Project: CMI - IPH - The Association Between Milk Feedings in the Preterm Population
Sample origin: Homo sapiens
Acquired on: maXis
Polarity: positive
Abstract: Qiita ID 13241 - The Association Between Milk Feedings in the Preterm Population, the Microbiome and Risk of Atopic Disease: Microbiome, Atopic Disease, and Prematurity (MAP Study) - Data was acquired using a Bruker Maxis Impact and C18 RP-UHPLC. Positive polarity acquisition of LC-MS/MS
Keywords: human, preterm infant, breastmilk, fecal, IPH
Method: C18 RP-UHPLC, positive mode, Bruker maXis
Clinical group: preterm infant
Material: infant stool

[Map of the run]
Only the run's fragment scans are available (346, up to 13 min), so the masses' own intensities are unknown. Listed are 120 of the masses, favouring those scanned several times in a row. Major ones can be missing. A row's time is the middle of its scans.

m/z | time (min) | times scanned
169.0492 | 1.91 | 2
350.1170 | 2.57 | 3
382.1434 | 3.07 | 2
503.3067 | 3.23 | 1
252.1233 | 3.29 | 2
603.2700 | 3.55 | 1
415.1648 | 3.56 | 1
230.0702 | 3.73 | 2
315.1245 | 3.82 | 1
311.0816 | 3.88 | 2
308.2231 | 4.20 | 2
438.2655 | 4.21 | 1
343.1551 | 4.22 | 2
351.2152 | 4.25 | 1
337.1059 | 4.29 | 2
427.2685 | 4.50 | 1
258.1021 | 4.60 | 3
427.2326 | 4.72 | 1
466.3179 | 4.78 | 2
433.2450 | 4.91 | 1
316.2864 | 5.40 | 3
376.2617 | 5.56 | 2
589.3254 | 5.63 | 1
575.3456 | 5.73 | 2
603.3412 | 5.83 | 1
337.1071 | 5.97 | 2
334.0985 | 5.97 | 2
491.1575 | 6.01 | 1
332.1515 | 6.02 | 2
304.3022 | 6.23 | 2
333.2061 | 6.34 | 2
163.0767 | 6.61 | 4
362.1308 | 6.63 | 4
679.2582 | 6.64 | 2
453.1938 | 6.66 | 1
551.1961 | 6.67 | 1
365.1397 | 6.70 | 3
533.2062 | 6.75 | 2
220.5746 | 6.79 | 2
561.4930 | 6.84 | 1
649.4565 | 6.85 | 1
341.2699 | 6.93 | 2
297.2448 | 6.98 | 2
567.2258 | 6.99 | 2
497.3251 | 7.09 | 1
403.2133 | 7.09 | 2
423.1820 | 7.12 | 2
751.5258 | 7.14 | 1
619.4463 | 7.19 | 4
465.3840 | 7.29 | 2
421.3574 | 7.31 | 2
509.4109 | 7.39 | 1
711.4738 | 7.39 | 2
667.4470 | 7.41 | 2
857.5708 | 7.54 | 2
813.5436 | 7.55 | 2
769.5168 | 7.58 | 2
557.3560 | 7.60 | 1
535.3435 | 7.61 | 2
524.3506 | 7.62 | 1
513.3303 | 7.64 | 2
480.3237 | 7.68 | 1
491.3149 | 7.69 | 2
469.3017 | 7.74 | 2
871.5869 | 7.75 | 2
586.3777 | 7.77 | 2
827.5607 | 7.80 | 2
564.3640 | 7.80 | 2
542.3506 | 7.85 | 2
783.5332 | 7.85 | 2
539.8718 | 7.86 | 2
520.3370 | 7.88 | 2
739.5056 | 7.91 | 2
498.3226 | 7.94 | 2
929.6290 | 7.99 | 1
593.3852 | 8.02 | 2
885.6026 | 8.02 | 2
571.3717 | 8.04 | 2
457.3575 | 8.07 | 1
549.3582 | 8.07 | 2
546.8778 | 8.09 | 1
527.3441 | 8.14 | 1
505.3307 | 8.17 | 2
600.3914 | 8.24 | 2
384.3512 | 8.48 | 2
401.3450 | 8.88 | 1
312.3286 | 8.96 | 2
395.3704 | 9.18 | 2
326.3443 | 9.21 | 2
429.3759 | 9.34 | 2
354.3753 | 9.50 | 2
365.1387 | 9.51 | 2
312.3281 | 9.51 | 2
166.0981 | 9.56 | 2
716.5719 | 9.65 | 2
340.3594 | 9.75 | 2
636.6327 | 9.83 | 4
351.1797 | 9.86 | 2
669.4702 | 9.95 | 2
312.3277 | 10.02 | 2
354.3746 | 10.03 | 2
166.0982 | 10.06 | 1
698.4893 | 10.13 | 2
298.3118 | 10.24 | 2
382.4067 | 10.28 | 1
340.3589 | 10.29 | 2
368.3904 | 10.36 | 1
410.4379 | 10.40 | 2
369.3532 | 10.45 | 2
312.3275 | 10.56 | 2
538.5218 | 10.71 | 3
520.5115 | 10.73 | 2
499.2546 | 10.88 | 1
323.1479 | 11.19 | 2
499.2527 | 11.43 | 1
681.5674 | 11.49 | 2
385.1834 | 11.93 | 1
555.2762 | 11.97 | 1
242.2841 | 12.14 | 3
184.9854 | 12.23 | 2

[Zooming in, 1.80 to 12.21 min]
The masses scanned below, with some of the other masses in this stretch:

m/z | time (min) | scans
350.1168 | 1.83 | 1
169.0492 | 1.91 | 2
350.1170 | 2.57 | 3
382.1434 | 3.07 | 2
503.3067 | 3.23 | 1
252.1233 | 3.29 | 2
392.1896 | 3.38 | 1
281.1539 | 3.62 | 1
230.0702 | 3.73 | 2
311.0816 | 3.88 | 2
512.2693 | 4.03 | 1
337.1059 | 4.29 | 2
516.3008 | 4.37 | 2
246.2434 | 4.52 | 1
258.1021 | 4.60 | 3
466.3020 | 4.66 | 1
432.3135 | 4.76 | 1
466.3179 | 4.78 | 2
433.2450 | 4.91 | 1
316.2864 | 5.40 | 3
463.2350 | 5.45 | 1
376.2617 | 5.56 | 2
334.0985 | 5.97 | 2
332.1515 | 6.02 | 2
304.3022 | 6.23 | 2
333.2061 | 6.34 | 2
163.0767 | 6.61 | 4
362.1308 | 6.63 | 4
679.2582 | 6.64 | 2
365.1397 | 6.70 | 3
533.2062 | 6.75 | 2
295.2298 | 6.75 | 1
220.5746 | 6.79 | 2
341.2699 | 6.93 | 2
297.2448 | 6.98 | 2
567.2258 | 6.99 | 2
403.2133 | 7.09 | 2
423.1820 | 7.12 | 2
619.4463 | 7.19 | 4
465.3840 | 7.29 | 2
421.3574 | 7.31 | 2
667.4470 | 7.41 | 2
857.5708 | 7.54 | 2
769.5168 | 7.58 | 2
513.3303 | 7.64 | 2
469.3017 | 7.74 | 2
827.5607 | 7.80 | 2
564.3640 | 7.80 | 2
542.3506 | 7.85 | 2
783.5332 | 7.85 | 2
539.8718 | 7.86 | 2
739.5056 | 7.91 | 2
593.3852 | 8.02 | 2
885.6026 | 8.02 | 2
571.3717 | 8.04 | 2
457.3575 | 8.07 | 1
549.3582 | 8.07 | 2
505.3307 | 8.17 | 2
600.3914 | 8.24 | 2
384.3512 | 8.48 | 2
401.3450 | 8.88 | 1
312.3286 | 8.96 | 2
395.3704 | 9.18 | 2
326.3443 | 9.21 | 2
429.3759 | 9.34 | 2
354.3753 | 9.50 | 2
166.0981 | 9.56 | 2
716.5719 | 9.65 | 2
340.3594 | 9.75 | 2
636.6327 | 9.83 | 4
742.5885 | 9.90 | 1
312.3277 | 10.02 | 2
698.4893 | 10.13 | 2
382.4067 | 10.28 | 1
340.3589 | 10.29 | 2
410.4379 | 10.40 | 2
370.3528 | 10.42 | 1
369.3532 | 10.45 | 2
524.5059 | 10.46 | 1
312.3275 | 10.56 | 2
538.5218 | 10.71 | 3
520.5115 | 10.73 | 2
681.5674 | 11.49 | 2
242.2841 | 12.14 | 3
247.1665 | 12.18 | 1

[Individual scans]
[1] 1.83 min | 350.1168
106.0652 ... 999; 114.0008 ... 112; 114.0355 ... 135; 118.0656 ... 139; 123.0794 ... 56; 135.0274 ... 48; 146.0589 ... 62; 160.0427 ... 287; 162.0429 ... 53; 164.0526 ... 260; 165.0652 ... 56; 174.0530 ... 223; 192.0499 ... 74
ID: Level 2: Ampicillin | C16H19N3O4S | [M+H]+ | CC1(C)SC2C(N=C(O)C(N)c3ccccc3)C(=O)N2C1C(=O)O. Class: Organoheterocyclic compounds / Lactams.
Peak assignments:
- 106.0652 = C7H8N+ (piece *C(N)c1ccccc1)
- 114.0008 = C4H4NOS+
- 118.0656 = C8H8N+
- 146.0589 = C9H8NO+
- 160.0427 = C6H10NO2S+
- 164.0526 = C9H10NS+
- 165.0652 = C8H9N2O2+
- 174.0530 = C5H8N3O4+
- 192.0499 = C10H10NOS+

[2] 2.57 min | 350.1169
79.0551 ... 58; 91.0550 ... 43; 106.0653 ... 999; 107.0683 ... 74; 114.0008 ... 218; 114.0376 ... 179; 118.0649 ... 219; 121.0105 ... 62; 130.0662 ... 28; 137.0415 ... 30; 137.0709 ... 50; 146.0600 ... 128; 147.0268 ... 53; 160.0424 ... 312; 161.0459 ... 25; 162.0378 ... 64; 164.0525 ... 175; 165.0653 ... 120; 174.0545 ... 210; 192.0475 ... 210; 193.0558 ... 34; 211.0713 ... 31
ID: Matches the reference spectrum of Ampicillin. Formula C16H19N3O4S, ion [M+H]+, structure CC1(C)SC2C(N=C(O)C(N)c3ccccc3)C(=O)N2C1C(=O)O.
Peak assignments:
- 79.0551 = C6H7+ (piece *c1ccccc1)
- 91.0550 = C7H7+ benzyl/tropylium
- 106.0653 = C7H8N+ (piece *C(N)c1ccccc1)
- 114.0008 = C4H4NOS+
- 114.0376 = C5H8NS+
- 118.0649 = C8H8N+
- 121.0105 = C7H5S+
- 137.0709 = C7H9N2O+
- 146.0600 = C9H8NO+
- 147.0268 = C9H7S+
- 160.0424 = C6H10NO2S+
- 162.0378 = C9H8NS+
- 164.0525 = C9H10NS+
- 165.0653 = C8H9N2O2+
- 174.0545 = C10H8NO2+
- 192.0475 = C10H10NOS+
- 211.0713 = C9H11N2O4+

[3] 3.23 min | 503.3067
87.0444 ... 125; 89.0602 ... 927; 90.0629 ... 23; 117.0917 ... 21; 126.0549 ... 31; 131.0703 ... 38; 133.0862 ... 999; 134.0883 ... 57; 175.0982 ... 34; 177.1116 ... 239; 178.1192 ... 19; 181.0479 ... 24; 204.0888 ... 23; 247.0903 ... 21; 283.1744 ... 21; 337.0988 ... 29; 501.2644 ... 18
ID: Neutral formula C22H46O12 ([M+H]+); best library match undecaethylene glycol, SMILES OCCOCCOCCOCCOCCOCCOCCOCCOCCOCCOCCO. Compound class: Organic oxygen compounds > Organooxygen compounds.
Peak assignments:
- 87.0444 = C4H7O2+
- 89.0602 = C4H9O2+ (piece *CCOCCO)
- 117.0917 = C6H13O2+
- 131.0703 = C6H11O3+
- 133.0862 = C6H13O3+ (piece *CCOCCOCCO)
- 175.0982 = C8H15O4+
- 177.1116 = C8H17O4+ (piece *CCOCCOCCOCCO)
- 283.1744 = C12H27O7+ (piece *OCCOCCOCCOCCOCCOCCO)

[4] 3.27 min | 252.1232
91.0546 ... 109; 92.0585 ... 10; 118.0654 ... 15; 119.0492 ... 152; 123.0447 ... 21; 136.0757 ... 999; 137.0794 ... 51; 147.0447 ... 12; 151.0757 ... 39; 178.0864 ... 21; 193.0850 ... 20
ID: C13H17NO4, seen as [M+H]+; assigned to CCOC(=O)C(Cc1ccc(O)cc1)NC(C)=O. Estimated probability 0.91. Class: Carboxylic acids and derivatives.
Peak assignments:
- 91.0546 = C7H7+ benzyl/tropylium
- 119.0492 = C8H7O+
- 136.0757 = C8H10NO+ tyrosine immonium
Possible structures for C13H17NO4 [M+H]+ (probability):
- CCOC(=O)C(Cc1ccc(O)cc1)NC(C)=O 0.91
- something else 0.09

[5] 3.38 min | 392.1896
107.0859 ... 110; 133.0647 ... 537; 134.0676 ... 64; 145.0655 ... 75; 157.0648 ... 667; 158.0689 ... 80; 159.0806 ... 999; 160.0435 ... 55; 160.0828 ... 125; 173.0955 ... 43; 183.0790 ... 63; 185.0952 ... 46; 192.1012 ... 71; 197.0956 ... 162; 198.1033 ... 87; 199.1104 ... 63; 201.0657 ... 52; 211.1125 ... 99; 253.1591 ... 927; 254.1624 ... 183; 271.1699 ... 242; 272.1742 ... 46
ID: The ion is C21H30NO4S+. Estimated probability 0.96. Class: Steroids and steroid derivatives.
Peak assignments:
- 107.0859 = C8H11+
- 133.0647 = C9H9O+
- 145.0655 = C10H9O+
- 157.0648 = C11H9O+
- 159.0806 = C11H11O+
- 160.0435 = C6H10NO2S+
- 173.0955 = C12H13O+
- 183.0790 = C13H11O+
- 185.0952 = C13H13O+
- 192.1012 = C11H14NO2+
- 197.0956 = C14H13O+
- 199.1104 = C14H15O+
- 211.1125 = C15H15O+
- 253.1591 = C18H21O+
- 271.1699 = C18H23O2+

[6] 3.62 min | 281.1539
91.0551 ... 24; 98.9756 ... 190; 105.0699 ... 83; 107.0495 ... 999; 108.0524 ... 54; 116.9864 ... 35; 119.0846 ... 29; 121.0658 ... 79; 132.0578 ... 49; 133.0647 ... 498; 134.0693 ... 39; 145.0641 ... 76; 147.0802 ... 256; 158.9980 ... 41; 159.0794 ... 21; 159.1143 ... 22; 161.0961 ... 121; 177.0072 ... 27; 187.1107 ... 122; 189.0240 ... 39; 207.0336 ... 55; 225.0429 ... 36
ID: The ion is C19H21O2+. Estimated probability 0.99.
Peak assignments:
- 105.0699 = C8H9+
- 107.0495 = C7H7O+
- 121.0658 = C8H9O+
- 133.0647 = C9H9O+
- 145.0641 = C10H9O+
- 147.0802 = C10H11O+
- 161.0961 = C11H13O+
- 187.1107 = C13H15O+ (C6H6O lost)
Possible structures (probability):
- 4-[7-(4-hydroxyphenyl)hepta-1,6-dienyl]phenol, Oc1ccc(C=CCCCC=Cc2ccc(O)cc2)cc1 as [M+H]+ 0.07
- 1,7-bis(4-hydroxyphenyl)-(6E)-6-hepten-3-ol, Oc1ccc(C=CCCC(O)CCc2ccc(O)cc2)cc1 as [M+H-H2O]+ 0.05
- something else 0.88

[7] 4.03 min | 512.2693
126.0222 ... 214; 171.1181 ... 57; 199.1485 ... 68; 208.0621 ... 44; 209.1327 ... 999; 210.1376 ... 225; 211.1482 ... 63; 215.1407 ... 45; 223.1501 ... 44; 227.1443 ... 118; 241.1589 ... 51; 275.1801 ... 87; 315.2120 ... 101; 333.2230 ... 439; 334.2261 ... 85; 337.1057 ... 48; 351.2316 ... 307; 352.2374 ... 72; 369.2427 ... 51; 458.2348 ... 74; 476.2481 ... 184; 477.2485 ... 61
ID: C26H42NO7S+; most likely C26H41NO7S as [M+H]+. No structure assigned. Estimated probability 0.77. Class: Steroids and steroid derivatives.
Peak assignments:
- 126.0222 = C2H8NO3S+
- 171.1181 = C13H15+
- 199.1485 = C15H19+
- 209.1327 = C16H17+
- 211.1482 = C16H19+
- 241.1589 = C17H21O+
- 351.2316 = C24H31O2+
- 458.2348 = C26H36NO4S+ (3 H2O lost)
- 476.2481 = C26H38NO5S+ (2 H2O lost)
Possible structures for C26H41NO7S [M+H]+ (probability):
- CC(CCC(=O)NCCS(=O)(=O)O)C1CCC2C3C(O)CC4=CC(=O)CCC4(C)C3CC(O)C12C (in silico) 0.11
- something else 0.89

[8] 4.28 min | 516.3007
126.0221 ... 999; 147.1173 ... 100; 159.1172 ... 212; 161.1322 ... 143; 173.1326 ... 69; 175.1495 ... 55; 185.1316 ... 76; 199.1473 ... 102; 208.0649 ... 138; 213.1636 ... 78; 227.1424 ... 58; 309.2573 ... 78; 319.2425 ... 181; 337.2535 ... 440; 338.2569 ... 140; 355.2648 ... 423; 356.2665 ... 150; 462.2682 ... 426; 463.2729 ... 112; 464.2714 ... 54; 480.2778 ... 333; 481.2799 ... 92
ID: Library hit: taurohyocholic acid; C26H45NO7S; [M+H]+; C(=O)(CCC(C)C1CCC2C3C(O)C(O)C4CC(O)CCC4(C)C3CCC12C)NCCS(=O)(=O)O.
Peak assignments:
- 126.0221 = C2H8NO3S+
- 147.1173 = C11H15+
- 159.1172 = C12H15+
- 161.1322 = C12H17+
- 173.1326 = C13H17+
- 175.1495 = C13H19+
- 185.1316 = C14H17+
- 199.1473 = C15H19+
- 208.0649 = C7H14NO4S+ (piece *C(C)CCC(=O)NCCS(=O)(=O)O)
- 213.1636 = C16H21+
- 227.1424 = C16H19O+
- 309.2573 = C23H33+
- 462.2682 = C26H40NO4S+ (3 H2O lost)
- 480.2778 = C26H42NO5S+ (2 H2O lost)

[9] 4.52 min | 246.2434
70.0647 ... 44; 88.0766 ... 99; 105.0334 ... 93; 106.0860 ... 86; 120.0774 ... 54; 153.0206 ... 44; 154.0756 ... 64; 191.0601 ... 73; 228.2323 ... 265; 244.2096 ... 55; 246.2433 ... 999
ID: The ion is C14H32NO2+. Estimated probability 1.00. Class: Fatty Acyls.
Peak assignments:
- 228.2323 = C14H30NO+ (H2O lost)
- 246.2433 = C14H32NO2+ (precursor)

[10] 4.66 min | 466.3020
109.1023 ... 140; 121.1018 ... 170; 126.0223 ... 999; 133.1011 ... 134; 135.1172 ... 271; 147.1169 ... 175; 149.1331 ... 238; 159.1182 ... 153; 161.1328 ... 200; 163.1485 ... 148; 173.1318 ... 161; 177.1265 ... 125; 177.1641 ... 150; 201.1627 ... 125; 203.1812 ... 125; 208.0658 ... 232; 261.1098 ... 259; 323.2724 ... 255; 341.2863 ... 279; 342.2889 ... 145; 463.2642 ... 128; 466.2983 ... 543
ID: Level 4: C26H44NO4S+.
Peak assignments:
- 109.1023 = C8H13+
- 121.1018 = C9H13+
- 126.0223 = C2H8NO3S+
- 133.1011 = C10H13+
- 135.1172 = C10H15+
- 147.1169 = C11H15+
- 149.1331 = C11H17+
- 159.1182 = C12H15+
- 161.1328 = C12H17+
- 163.1485 = C12H19+
- 173.1318 = C13H17+
- 177.1265 = C12H17O+
- 177.1641 = C13H21+
- 201.1627 = C15H21+
- 208.0658 = C7H14NO4S+
- 261.1098 = C15H17O4+
- 323.2724 = C24H35+
- 466.2983 = C26H44NO4S+ (precursor)

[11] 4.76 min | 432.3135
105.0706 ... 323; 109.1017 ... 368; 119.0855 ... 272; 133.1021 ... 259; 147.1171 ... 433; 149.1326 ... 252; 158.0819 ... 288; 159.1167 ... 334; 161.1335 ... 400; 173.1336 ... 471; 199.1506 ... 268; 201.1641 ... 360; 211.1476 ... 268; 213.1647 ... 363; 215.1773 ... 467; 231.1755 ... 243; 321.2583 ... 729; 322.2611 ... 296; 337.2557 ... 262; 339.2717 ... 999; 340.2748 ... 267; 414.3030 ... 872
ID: The ion is C26H42NO4+. Estimated probability 1.00. Class: Steroids and steroid derivatives.
Peak assignments:
- 105.0706 = C8H9+
- 109.1017 = C8H13+
- 119.0855 = C9H11+
- 133.1021 = C10H13+
- 147.1171 = C11H15+
- 149.1326 = C11H17+
- 158.0819 = C7H12NO3+
- 159.1167 = C12H15+
- 161.1335 = C12H17+
- 173.1336 = C13H17+
- 199.1506 = C15H19+
- 201.1641 = C15H21+
- 211.1476 = C16H19+
- 213.1647 = C16H21+
- 231.1755 = C16H23O+
- 321.2583 = C24H33+
- 337.2557 = C24H33O+
- 339.2717 = C24H35O+ (C2H7NO3 lost)
- 414.3030 = C26H40NO3+ (H2O lost)

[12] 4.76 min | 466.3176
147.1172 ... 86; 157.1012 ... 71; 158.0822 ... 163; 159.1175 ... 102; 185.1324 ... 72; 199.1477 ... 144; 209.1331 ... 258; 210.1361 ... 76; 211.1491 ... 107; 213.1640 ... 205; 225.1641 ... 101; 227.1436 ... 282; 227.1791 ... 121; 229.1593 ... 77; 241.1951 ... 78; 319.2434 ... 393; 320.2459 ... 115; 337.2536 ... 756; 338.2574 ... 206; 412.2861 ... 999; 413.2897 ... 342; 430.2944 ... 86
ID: [M+H]+ of glycocholic acid (C26H43NO6); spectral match. CC(CCC(=O)NCC(=O)O)C1CCC2C3C(O)CC4CC(O)CCC4(C)C3CC(O)C12C.
Peak assignments:
- 147.1172 = C11H15+
- 157.1012 = C12H13+
- 158.0822 = C7H12NO3+ (piece *C(C)CCC(=O)NCC(=O)O)
- 159.1175 = C12H15+
- 185.1324 = C14H17+
- 199.1477 = C15H19+
- 209.1331 = C16H17+
- 211.1491 = C16H19+
- 213.1640 = C16H21+
- 225.1641 = C17H21+
- 227.1436 = C16H19O+
- 227.1791 = C17H23+
- 229.1593 = C16H21O+
- 241.1951 = C18H25+
- 319.2434 = C24H31+
- 337.2536 = C24H33O+
- 412.2861 = C26H38NO3+ (3 H2O lost)

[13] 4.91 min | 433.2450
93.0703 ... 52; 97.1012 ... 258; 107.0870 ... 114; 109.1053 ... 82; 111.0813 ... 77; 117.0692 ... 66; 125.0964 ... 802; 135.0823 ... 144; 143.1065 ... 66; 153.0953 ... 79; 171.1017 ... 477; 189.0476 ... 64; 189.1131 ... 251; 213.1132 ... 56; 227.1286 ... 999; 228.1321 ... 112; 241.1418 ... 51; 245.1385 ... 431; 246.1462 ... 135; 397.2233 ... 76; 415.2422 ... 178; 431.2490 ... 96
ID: Ion formula probably C21H37O9+.
Peak assignments:
- 93.0703 = C7H9+
- 97.1012 = C7H13+
- 107.0870 = C8H11+
- 111.0813 = C7H11O+
- 117.0692 = C9H9+
- 125.0964 = C8H13O+
- 135.0823 = C9H11O+
- 143.1065 = C8H15O2+
- 171.1017 = C9H15O3+
- 189.1131 = C9H17O4+
- 213.1132 = C11H17O4+
- 227.1286 = C12H19O4+
- 241.1418 = C13H21O4+
- 245.1385 = C12H21O5+
- 397.2233 = C21H33O7+ (2 H2O lost)

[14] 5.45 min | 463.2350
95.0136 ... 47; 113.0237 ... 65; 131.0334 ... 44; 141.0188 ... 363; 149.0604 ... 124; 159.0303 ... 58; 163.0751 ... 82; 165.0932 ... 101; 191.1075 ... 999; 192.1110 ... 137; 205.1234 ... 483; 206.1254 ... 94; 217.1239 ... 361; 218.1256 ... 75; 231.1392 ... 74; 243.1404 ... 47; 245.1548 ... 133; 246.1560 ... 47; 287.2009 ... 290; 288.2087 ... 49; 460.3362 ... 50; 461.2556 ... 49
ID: The ion is C25H35O8+. Estimated probability 0.98.
Peak assignments:
- 95.0136 = C5H3O2+
- 113.0237 = C5H5O3+
- 131.0334 = C5H7O4+
- 141.0188 = C6H5O4+
- 149.0604 = C9H9O2+
- 159.0303 = C6H7O5+
- 163.0751 = C10H11O2+
- 165.0932 = C10H13O2+
- 191.1075 = C12H15O2+
- 205.1234 = C13H17O2+
- 217.1239 = C14H17O2+
- 231.1392 = C15H19O2+
- 243.1404 = C16H19O2+
- 245.1548 = C16H21O2+
- 287.2009 = C19H27O2+

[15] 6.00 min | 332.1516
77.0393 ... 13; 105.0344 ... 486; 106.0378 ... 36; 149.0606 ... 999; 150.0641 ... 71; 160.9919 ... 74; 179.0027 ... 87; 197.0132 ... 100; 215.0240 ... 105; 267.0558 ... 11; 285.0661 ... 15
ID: C18H18O5, seen as [M+NH4]+; assigned to Diethylene glycol dibenzoate, O=C(OCCOCCOC(=O)c1ccccc1)c1ccccc1. Estimated probability 0.92. Class: Benzene and substituted derivatives.
Peak assignments:
- 105.0344 = C7H5O+ benzoyl
- 149.0606 = C9H9O2+ (piece *CCOC(=O)c1ccccc1)
Possible structures for C18H18O5 [M+NH4]+ (probability):
- Diethylene glycol dibenzoate, O=C(OCCOCCOC(=O)c1ccccc1)c1ccccc1 0.92
- something else 0.08

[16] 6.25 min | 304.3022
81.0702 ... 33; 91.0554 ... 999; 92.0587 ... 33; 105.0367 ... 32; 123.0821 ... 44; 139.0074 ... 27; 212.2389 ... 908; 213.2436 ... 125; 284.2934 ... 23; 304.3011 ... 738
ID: [M]+ of C21H38N: Benzododecinium, CCCCCCCCCCCC[N+](C)(C)Cc1ccccc1, or an isomer much like it. Estimated probability 0.95. Class: Benzene and substituted derivatives.
Peak assignments:
- 91.0554 = C7H7+
- 212.2389 = C14H30N+ (C7H8 lost)
- 304.3011 = C21H38N+ (precursor)

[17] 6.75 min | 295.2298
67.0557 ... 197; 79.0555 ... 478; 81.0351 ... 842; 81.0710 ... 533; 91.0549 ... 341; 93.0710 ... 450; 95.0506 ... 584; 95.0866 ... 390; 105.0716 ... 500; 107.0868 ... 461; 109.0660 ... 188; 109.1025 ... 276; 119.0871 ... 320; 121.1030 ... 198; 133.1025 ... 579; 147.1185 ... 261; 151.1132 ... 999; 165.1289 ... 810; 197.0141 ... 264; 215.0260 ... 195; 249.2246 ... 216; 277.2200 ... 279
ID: The ion is C18H31O3+. Estimated probability 1.00.
Peak assignments:
- 67.0557 = C5H7+
- 79.0555 = C6H7+
- 81.0351 = C5H5O+
- 81.0710 = C6H9+
- 91.0549 = C7H7+
- 93.0710 = C7H9+
- 95.0506 = C6H7O+
- 95.0866 = C7H11+
- 105.0716 = C8H9+
- 107.0868 = C8H11+
- 109.0660 = C7H9O+
- 109.1025 = C8H13+
- 119.0871 = C9H11+
- 121.1030 = C9H13+
- 133.1025 = C10H13+
- 147.1185 = C11H15+
- 151.1132 = C10H15O+
- 165.1289 = C11H17O+
- 249.2246 = C17H29O+ (CH2O2 lost)
- 277.2200 = C18H29O2+ (H2O lost)

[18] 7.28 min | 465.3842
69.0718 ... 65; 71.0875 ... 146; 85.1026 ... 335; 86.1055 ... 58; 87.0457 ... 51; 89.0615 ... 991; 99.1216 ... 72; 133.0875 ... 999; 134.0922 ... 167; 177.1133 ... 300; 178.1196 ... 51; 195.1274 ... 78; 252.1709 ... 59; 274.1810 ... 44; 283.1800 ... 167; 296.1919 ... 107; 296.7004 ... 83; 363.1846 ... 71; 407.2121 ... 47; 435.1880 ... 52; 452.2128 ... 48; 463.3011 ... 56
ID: C25H53O7+; most likely C25H52O7 as [M+H]+. No structure assigned. Estimated probability 0.94. Class: Organooxygen compounds.
Peak assignments:
- 69.0718 = C5H9+
- 71.0875 = C5H11+
- 85.1026 = C6H13+
- 87.0457 = C4H7O2+
Possible structures for C25H52O7 [M+H]+ (probability):
- CCCCCCCCCCCCCOCCOCCOCCOCCOCCOCCO 0.42
- CC(C)CCCCCCCCCCOCCOCCOCCOCCOCCOCCO 0.05
- something else 0.53

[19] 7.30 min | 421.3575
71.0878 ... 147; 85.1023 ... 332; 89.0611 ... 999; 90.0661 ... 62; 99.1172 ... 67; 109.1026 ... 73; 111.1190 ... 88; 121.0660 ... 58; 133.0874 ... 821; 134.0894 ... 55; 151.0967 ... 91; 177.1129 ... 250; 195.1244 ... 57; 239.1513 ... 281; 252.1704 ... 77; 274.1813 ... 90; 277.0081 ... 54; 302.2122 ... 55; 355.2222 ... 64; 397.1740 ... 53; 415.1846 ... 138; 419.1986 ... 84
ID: C23H49O6+; most likely C23H48O6 as [M+H]+. No structure assigned. Estimated probability 0.96. Class: Organooxygen compounds.
Peak assignments:
- 85.1023 = C6H13+
- 99.1172 = C7H15+
- 109.1026 = C8H13+
- 111.1190 = C8H15+
- 121.0660 = C8H9O+
- 151.0967 = C6H15O4+
- 195.1244 = C8H19O5+
- 239.1513 = C10H23O6+
Possible structures for C23H48O6 [M+H]+ (probability):
- 2-[2-[2-[2-(2-tridecoxyethoxy)ethoxy]ethoxy]ethoxy]ethanol, CCCCCCCCCCCCCOCCOCCOCCOCCOCCO 0.47
- CC(C)CC(C)CC(C)CC(C)COCCOCCOCCOCCOCCO 0.04
- something else 0.49

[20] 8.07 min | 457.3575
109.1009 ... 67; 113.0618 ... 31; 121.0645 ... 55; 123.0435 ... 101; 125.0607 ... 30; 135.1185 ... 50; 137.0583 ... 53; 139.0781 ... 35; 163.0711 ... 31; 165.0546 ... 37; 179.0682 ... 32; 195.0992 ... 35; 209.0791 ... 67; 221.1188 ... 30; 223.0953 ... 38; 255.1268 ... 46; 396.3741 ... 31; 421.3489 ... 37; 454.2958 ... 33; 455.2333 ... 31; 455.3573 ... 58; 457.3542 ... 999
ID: Low-mass fragments fit 135.1185 C10H15+, 113.0618 C6H9O2+.

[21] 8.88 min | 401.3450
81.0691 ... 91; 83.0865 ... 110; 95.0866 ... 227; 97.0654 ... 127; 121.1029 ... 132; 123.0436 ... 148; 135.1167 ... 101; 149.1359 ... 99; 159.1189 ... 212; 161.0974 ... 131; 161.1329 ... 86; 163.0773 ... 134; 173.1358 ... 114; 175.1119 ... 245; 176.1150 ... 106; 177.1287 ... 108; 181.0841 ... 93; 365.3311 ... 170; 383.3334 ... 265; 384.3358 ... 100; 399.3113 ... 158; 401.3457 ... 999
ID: Tentatively 7-Oxocholesterol, CC(C)CCCC(C)C1CCC2C3C(=O)C=C4CC(O)CCC4(C)C3CCC12C (C27H44O2, [M+H]+). Estimated probability 0.51. Class: Steroids and steroid derivatives.
Peak assignments:
- 81.0691 = C6H9+
- 83.0865 = C6H11+
- 95.0866 = C7H11+
- 97.0654 = C6H9O+
- 121.1029 = C9H13+
- 123.0436 = C7H7O2+
- 135.1167 = C10H15+
- 159.1189 = C12H15+
- 161.0974 = C11H13O+
- 161.1329 = C12H17+
- 163.0773 = C10H11O2+
- 175.1119 = C12H15O+
- 177.1287 = C12H17O+
- 383.3334 = C27H43O+ (H2O lost)
- 401.3457 = C27H45O2+ (precursor)
Possible structures for C27H44O2 [M+H]+ (probability):
- 7-Oxocholesterol, CC(C)CCCC(C)C1CCC2C3C(=O)C=C4CC(O)CCC4(C)C3CCC12C 0.51
- CC(C)CCCC(C)C1CCC2C3CC(O)C4=CC(=O)CCC4(C)C3CCC12C 0.10
- CC(C)CCCC(C)C1CC(O)C2C3CC=C4CC(=O)CCC4(C)C3CCC12C 0.08
- CCCCCCCCC1CCC2C3C(=O)C=C4CC(O)CCC4(C)C3CCC12C 0.05
- CC(C)CCCC(C)C1CCC2C3C(=O)C=C4CCCC(O)C4(C)C3CCC12C 0.04
- something else 0.22

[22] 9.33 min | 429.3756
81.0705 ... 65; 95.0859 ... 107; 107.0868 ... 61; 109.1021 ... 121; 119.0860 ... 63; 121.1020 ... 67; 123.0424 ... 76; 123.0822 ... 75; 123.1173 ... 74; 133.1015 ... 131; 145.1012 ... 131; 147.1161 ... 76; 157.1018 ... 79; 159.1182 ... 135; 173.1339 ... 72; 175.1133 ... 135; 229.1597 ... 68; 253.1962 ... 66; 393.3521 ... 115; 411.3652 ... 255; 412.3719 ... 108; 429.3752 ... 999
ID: The ion is C29H49O2+. Estimated probability 0.98.
Peak assignments:
- 81.0705 = C6H9+
- 95.0859 = C7H11+
- 107.0868 = C8H11+
- 109.1021 = C8H13+
- 119.0860 = C9H11+
- 121.1020 = C9H13+
- 123.0822 = C8H11O+
- 123.1173 = C9H15+
- 133.1015 = C10H13+
- 145.1012 = C11H13+
- 147.1161 = C11H15+
- 157.1018 = C12H13+
- 159.1182 = C12H15+
- 173.1339 = C13H17+
- 175.1133 = C12H15O+
- 229.1597 = C16H21O+
- 393.3521 = C29H45+ (2 H2O lost)
- 411.3652 = C29H47O+ (H2O lost)
- 429.3752 = C29H49O2+ (precursor)
Possible structures for C29H48O2 [M+H]+ (probability):
- 6alpha-hydroxystigmast-4-en-3-one, CCC(CCC(C)C1CCC2C3CC(O)C4=CC(=O)CCC4(C)C3CCC12C)C(C)C 0.35
- CCC(CCC(C)C1CCC2C3C(=O)C=C4CC(O)CCC4(C)C3CCC12C)C(C)C 0.29
- something else 0.36

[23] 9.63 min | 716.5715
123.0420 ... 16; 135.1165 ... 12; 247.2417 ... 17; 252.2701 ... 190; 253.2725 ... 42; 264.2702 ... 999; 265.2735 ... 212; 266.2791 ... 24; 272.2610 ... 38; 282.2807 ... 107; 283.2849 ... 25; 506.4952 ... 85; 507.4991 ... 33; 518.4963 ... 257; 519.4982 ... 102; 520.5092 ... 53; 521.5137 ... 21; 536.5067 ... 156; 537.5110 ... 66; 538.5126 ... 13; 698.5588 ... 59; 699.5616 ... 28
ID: C40H78NO9+; most likely C40H77NO9 as [M+H]+. No structure assigned. Estimated probability 1.00. Class: Sphingolipids.
Peak assignments:
- 252.2701 = C17H34N+
- 264.2702 = C18H34N+
- 282.2807 = C18H36NO+
- 506.4952 = C33H64NO2+
- 518.4963 = C34H64NO2+
- 520.5092 = C34H66NO2+
- 536.5067 = C34H66NO3+
- 698.5588 = C40H76NO8+ (H2O lost)

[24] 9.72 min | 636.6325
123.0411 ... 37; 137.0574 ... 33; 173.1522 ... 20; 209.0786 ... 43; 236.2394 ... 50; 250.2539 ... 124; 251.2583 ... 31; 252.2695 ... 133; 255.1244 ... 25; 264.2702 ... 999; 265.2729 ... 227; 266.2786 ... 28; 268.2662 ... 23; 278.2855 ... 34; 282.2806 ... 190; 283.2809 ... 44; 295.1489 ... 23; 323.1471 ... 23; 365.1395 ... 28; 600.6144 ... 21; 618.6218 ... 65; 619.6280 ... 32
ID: The fragments point to ceramide: Cer 18:1;O2/23:0, C41H81NO3, [M+H]+. Double-bond positions are not determined.
Peak assignments:
- 236.2394 = C16H30N+
- 250.2539 = C17H32N+
- 252.2695 = C17H34N+
- 264.2702 = C18H34N+
- 282.2806 = C18H36NO+
- 618.6218 = C41H80NO2+ (H2O lost)

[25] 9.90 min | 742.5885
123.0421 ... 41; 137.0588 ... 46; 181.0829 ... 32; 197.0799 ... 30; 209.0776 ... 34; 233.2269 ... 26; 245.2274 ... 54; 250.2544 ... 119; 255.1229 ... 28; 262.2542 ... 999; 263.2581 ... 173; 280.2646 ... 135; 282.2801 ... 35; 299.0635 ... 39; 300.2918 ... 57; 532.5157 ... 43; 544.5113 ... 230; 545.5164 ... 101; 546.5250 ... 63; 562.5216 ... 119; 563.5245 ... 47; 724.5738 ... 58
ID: C42H80NO9+; most likely C42H79NO9 as [M+H]+. No structure assigned. Estimated probability 0.97. Class: Sphingolipids.
Peak assignments:
- 137.0588 = C8H9O2+
- 245.2274 = C18H29+
- 250.2544 = C17H32N+
- 262.2542 = C18H32N+
- 280.2646 = C18H34NO+
- 300.2918 = C18H38NO2+
- 532.5157 = C35H66NO2+
- 544.5113 = C36H66NO2+
- 546.5250 = C36H68NO2+
- 562.5216 = C36H68NO3+
- 724.5738 = C42H78NO8+ (H2O lost)

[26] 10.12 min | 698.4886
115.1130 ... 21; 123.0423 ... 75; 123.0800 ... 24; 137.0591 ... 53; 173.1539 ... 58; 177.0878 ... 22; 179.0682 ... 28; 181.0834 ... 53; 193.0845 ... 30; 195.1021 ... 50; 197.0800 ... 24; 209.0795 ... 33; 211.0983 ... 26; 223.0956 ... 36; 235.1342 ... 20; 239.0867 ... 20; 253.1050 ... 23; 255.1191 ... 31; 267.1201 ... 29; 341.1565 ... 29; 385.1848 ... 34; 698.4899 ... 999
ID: No annotation.

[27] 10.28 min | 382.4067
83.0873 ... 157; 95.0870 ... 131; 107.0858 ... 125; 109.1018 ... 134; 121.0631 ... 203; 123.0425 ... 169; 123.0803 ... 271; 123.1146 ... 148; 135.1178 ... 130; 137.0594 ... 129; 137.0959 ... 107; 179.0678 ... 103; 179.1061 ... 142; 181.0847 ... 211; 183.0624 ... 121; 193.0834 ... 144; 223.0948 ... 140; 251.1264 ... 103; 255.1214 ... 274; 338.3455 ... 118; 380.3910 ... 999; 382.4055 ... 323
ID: Ion formula probably C25H52NO+.

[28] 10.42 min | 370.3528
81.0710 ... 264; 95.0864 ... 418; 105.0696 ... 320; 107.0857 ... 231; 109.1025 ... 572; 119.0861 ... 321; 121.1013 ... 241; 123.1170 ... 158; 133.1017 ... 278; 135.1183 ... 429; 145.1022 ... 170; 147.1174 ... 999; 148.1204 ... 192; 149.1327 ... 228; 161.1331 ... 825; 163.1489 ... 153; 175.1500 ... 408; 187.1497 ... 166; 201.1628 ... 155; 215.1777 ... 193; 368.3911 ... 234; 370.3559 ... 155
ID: Ion formula probably C27H45+. The selected precursor is its M+1 isotope peak. Estimated probability 0.55.

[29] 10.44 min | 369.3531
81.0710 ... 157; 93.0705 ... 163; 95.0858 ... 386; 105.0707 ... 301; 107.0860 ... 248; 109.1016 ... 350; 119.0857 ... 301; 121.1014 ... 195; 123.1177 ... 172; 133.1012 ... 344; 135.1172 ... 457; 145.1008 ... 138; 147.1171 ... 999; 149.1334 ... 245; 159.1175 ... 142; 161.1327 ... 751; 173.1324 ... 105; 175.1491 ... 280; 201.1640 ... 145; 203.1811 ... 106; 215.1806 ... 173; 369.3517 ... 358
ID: The ion is C27H45+. Estimated probability 1.00. Class: Steroids and steroid derivatives.
Peak assignments:
- 81.0710 = C6H9+
- 93.0705 = C7H9+
- 95.0858 = C7H11+
- 105.0707 = C8H9+
- 107.0860 = C8H11+
- 109.1016 = C8H13+
- 119.0857 = C9H11+
- 121.1014 = C9H13+
- 123.1177 = C9H15+
- 133.1012 = C10H13+
- 135.1172 = C10H15+
- 145.1008 = C11H13+
- 147.1171 = C11H15+
- 149.1334 = C11H17+
- 159.1175 = C12H15+
- 161.1327 = C12H17+
- 173.1324 = C13H17+
- 175.1491 = C13H19+
- 201.1640 = C15H21+
- 203.1811 = C15H23+
- 215.1806 = C16H23+
- 369.3517 = C27H45+ (precursor)

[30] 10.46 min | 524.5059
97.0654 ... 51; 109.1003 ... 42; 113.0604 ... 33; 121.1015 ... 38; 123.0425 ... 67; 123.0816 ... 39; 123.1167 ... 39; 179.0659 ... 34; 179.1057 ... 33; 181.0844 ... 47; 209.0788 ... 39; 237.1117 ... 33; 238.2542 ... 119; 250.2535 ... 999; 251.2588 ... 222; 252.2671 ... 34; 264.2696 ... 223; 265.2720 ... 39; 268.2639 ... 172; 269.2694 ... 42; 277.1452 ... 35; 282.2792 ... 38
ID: C33H66NO3+; most likely C33H65NO3 as [M+H]+. No structure assigned. Estimated probability 0.95.
Peak assignments:
- 97.0654 = C6H9O+
- 109.1003 = C8H13+
- 123.0425 = C7H7O2+
- 238.2542 = C16H32N+
- 250.2535 = C17H32N+
- 264.2696 = C18H34N+
- 268.2639 = C17H34NO+

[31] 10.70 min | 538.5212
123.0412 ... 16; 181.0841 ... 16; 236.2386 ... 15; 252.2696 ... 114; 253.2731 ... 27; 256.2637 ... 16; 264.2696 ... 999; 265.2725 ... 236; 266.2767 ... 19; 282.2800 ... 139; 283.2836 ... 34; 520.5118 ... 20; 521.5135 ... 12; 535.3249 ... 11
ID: ceramide; Cer 18:1;O2/16:0; C34H67NO3; [M+H]+.
Peak assignments:
- 252.2696 = C17H34N+
- 264.2696 = C18H34N+
- 282.2800 = C18H36NO+

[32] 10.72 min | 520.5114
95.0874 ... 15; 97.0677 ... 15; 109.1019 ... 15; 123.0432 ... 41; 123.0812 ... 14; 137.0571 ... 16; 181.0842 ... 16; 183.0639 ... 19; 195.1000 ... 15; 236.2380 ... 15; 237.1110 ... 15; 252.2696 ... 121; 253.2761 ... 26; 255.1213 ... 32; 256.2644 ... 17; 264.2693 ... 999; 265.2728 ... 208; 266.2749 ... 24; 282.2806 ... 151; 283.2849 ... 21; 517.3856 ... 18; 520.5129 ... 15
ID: Comes out with scan 31, and the two masses fit one molecule, C34H67NO3, as [M+H]+ there and [M+H-H2O]+ here. Cer 18:1;O2/16:0, C34H67NO3, [M+H-H2O]+; ceramide by its class-specific fragments. Double-bond positions are not determined.
Peak assignments:
- 123.0432 = C7H7O2+
- 252.2696 = C17H34N+
- 264.2693 = C18H34N+
- 282.2806 = C18H36NO+
- 520.5129 = C34H66NO2+ (precursor)

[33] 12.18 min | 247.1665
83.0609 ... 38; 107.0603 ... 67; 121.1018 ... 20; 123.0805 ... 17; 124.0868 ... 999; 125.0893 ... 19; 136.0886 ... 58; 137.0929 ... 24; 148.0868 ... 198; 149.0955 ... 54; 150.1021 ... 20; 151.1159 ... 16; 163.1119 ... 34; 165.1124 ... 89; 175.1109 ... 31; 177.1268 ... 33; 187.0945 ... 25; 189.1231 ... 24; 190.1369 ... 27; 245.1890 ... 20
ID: Ion formula probably C12H19N6+. Estimated probability 0.74.
Peak assignments:
- 107.0603 = C6H7N2+
- 124.0868 = C6H10N3+
- 136.0886 = C7H10N3+
- 148.0868 = C8H10N3+ (C4H9N3 lost)
- 165.1124 = C8H13N4+ (C4H6N2 lost)

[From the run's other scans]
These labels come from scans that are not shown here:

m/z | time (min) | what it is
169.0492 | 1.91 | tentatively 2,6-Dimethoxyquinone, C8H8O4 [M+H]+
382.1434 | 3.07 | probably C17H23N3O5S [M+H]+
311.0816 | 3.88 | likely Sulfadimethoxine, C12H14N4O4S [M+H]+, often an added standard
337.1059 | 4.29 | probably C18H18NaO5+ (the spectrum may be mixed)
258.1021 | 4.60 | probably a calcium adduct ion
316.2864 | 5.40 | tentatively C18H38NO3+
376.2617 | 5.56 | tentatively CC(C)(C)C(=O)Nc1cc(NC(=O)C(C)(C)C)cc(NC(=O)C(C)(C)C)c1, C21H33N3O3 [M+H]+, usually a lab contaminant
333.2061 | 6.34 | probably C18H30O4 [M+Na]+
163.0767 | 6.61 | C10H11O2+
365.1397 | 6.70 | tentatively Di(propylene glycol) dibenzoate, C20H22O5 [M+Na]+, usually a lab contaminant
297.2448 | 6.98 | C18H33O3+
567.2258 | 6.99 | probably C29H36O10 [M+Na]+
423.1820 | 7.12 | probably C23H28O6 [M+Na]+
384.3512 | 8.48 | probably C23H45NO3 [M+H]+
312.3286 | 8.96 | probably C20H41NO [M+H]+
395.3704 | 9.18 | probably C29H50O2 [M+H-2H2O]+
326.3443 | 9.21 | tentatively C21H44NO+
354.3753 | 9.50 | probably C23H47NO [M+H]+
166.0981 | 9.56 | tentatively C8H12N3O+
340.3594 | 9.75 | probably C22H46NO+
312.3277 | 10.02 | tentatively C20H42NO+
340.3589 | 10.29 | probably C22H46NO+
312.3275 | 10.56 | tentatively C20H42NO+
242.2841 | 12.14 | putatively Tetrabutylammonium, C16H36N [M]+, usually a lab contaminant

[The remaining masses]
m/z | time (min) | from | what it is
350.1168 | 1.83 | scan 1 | putatively Ampicillin, C16H19N3O4S [M+H]+
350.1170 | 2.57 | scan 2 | putatively Ampicillin, C16H19N3O4S [M+H]+
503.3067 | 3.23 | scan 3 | putatively undecaethylene glycol, C22H46O12 [M+H]+, usually a lab contaminant
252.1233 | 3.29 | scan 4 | CCOC(=O)C(Cc1ccc(O)cc1)NC(C)=O, C13H17NO4 [M+H]+
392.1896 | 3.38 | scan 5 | C21H30NO4S+
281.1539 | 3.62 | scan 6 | C19H21O2+
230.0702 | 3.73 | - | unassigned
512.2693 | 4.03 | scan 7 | probably C26H41NO7S [M+H]+
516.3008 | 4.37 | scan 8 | putatively taurohyocholic acid, C26H45NO7S [M+H]+
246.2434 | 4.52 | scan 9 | C14H32NO2+
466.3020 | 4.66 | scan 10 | C26H44NO4S+
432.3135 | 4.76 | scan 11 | C26H42NO4+
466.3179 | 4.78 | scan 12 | putatively glycocholic acid, C26H43NO6 [M+H]+
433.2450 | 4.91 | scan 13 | tentatively C21H37O9+
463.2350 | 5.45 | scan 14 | C25H35O8+
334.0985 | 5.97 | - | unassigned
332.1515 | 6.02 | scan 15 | Diethylene glycol dibenzoate, C18H18O5 [M+NH4]+, usually a lab contaminant
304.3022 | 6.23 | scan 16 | Benzododecinium or an isomer, C21H38N [M]+, usually a lab contaminant
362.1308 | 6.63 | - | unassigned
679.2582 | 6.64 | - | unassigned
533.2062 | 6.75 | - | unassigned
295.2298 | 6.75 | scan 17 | C18H31O3+
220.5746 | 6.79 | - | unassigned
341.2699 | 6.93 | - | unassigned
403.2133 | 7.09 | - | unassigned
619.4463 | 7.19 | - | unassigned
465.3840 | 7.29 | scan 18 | probably C25H52O7 [M+H]+
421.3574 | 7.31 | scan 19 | probably C23H48O6 [M+H]+
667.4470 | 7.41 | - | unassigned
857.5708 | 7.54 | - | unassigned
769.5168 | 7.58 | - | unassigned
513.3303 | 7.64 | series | likely a PEG-type polymer or detergent, one of a series 44.026 Da apart in neutral mass
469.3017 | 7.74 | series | likely a PEG-type polymer or detergent, one of a series 44.026 Da apart in neutral mass
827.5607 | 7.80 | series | likely a PEG-type polymer or detergent, one of a series 44.026 Da apart in neutral mass
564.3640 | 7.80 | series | likely a PEG-type polymer or detergent, one of a series 44.026 Da apart in neutral mass
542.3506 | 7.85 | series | likely a PEG-type polymer or detergent, one of a series 44.026 Da apart in neutral mass
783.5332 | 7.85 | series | likely a PEG-type polymer or detergent, one of a series 44.026 Da apart in neutral mass
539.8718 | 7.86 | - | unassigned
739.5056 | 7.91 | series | likely a PEG-type polymer or detergent, one of a series 44.026 Da apart in neutral mass
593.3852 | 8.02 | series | likely a PEG-type polymer or detergent, one of a series 44.026 Da apart in neutral mass
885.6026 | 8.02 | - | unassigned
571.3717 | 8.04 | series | likely a PEG-type polymer or detergent, one of a series 44.026 Da apart in neutral mass
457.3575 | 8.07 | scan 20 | unassigned
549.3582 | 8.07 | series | likely a PEG-type polymer or detergent, one of a series 44.026 Da apart in neutral mass
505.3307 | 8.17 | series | likely a PEG-type polymer or detergent, one of a series 44.026 Da apart in neutral mass
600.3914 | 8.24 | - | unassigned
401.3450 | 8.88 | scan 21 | tentatively 7-Oxocholesterol, C27H44O2 [M+H]+
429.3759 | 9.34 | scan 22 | C29H49O2+
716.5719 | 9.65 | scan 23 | probably C40H77NO9 [M+H]+
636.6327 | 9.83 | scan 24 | Cer 18:1;O2/23:0, C41H81NO3 [M+H]+
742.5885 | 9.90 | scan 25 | probably C42H79NO9 [M+H]+
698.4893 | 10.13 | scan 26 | unassigned
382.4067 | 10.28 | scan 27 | tentatively C25H52NO+
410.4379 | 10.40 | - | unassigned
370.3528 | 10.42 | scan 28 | perhaps an isotope peak of C27H45+
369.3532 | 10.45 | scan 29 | C27H45+
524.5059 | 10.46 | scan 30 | probably C33H65NO3 [M+H]+
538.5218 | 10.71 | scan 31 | Cer 18:1;O2/16:0, C34H67NO3 [M+H]+
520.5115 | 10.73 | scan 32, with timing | probably [M+H-H2O]+ of the molecule that gives 538.5218 (Cer 18:1;O2/16:0)
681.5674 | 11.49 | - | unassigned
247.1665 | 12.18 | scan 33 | tentatively C12H19N6+

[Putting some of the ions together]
- At 10.71 min, 2 masses probably come from one molecule, Cer 18:1;O2/16:0 (C34H67NO3): 538.5218 [M+H]+ and 520.5115 [M+H-H2O]+.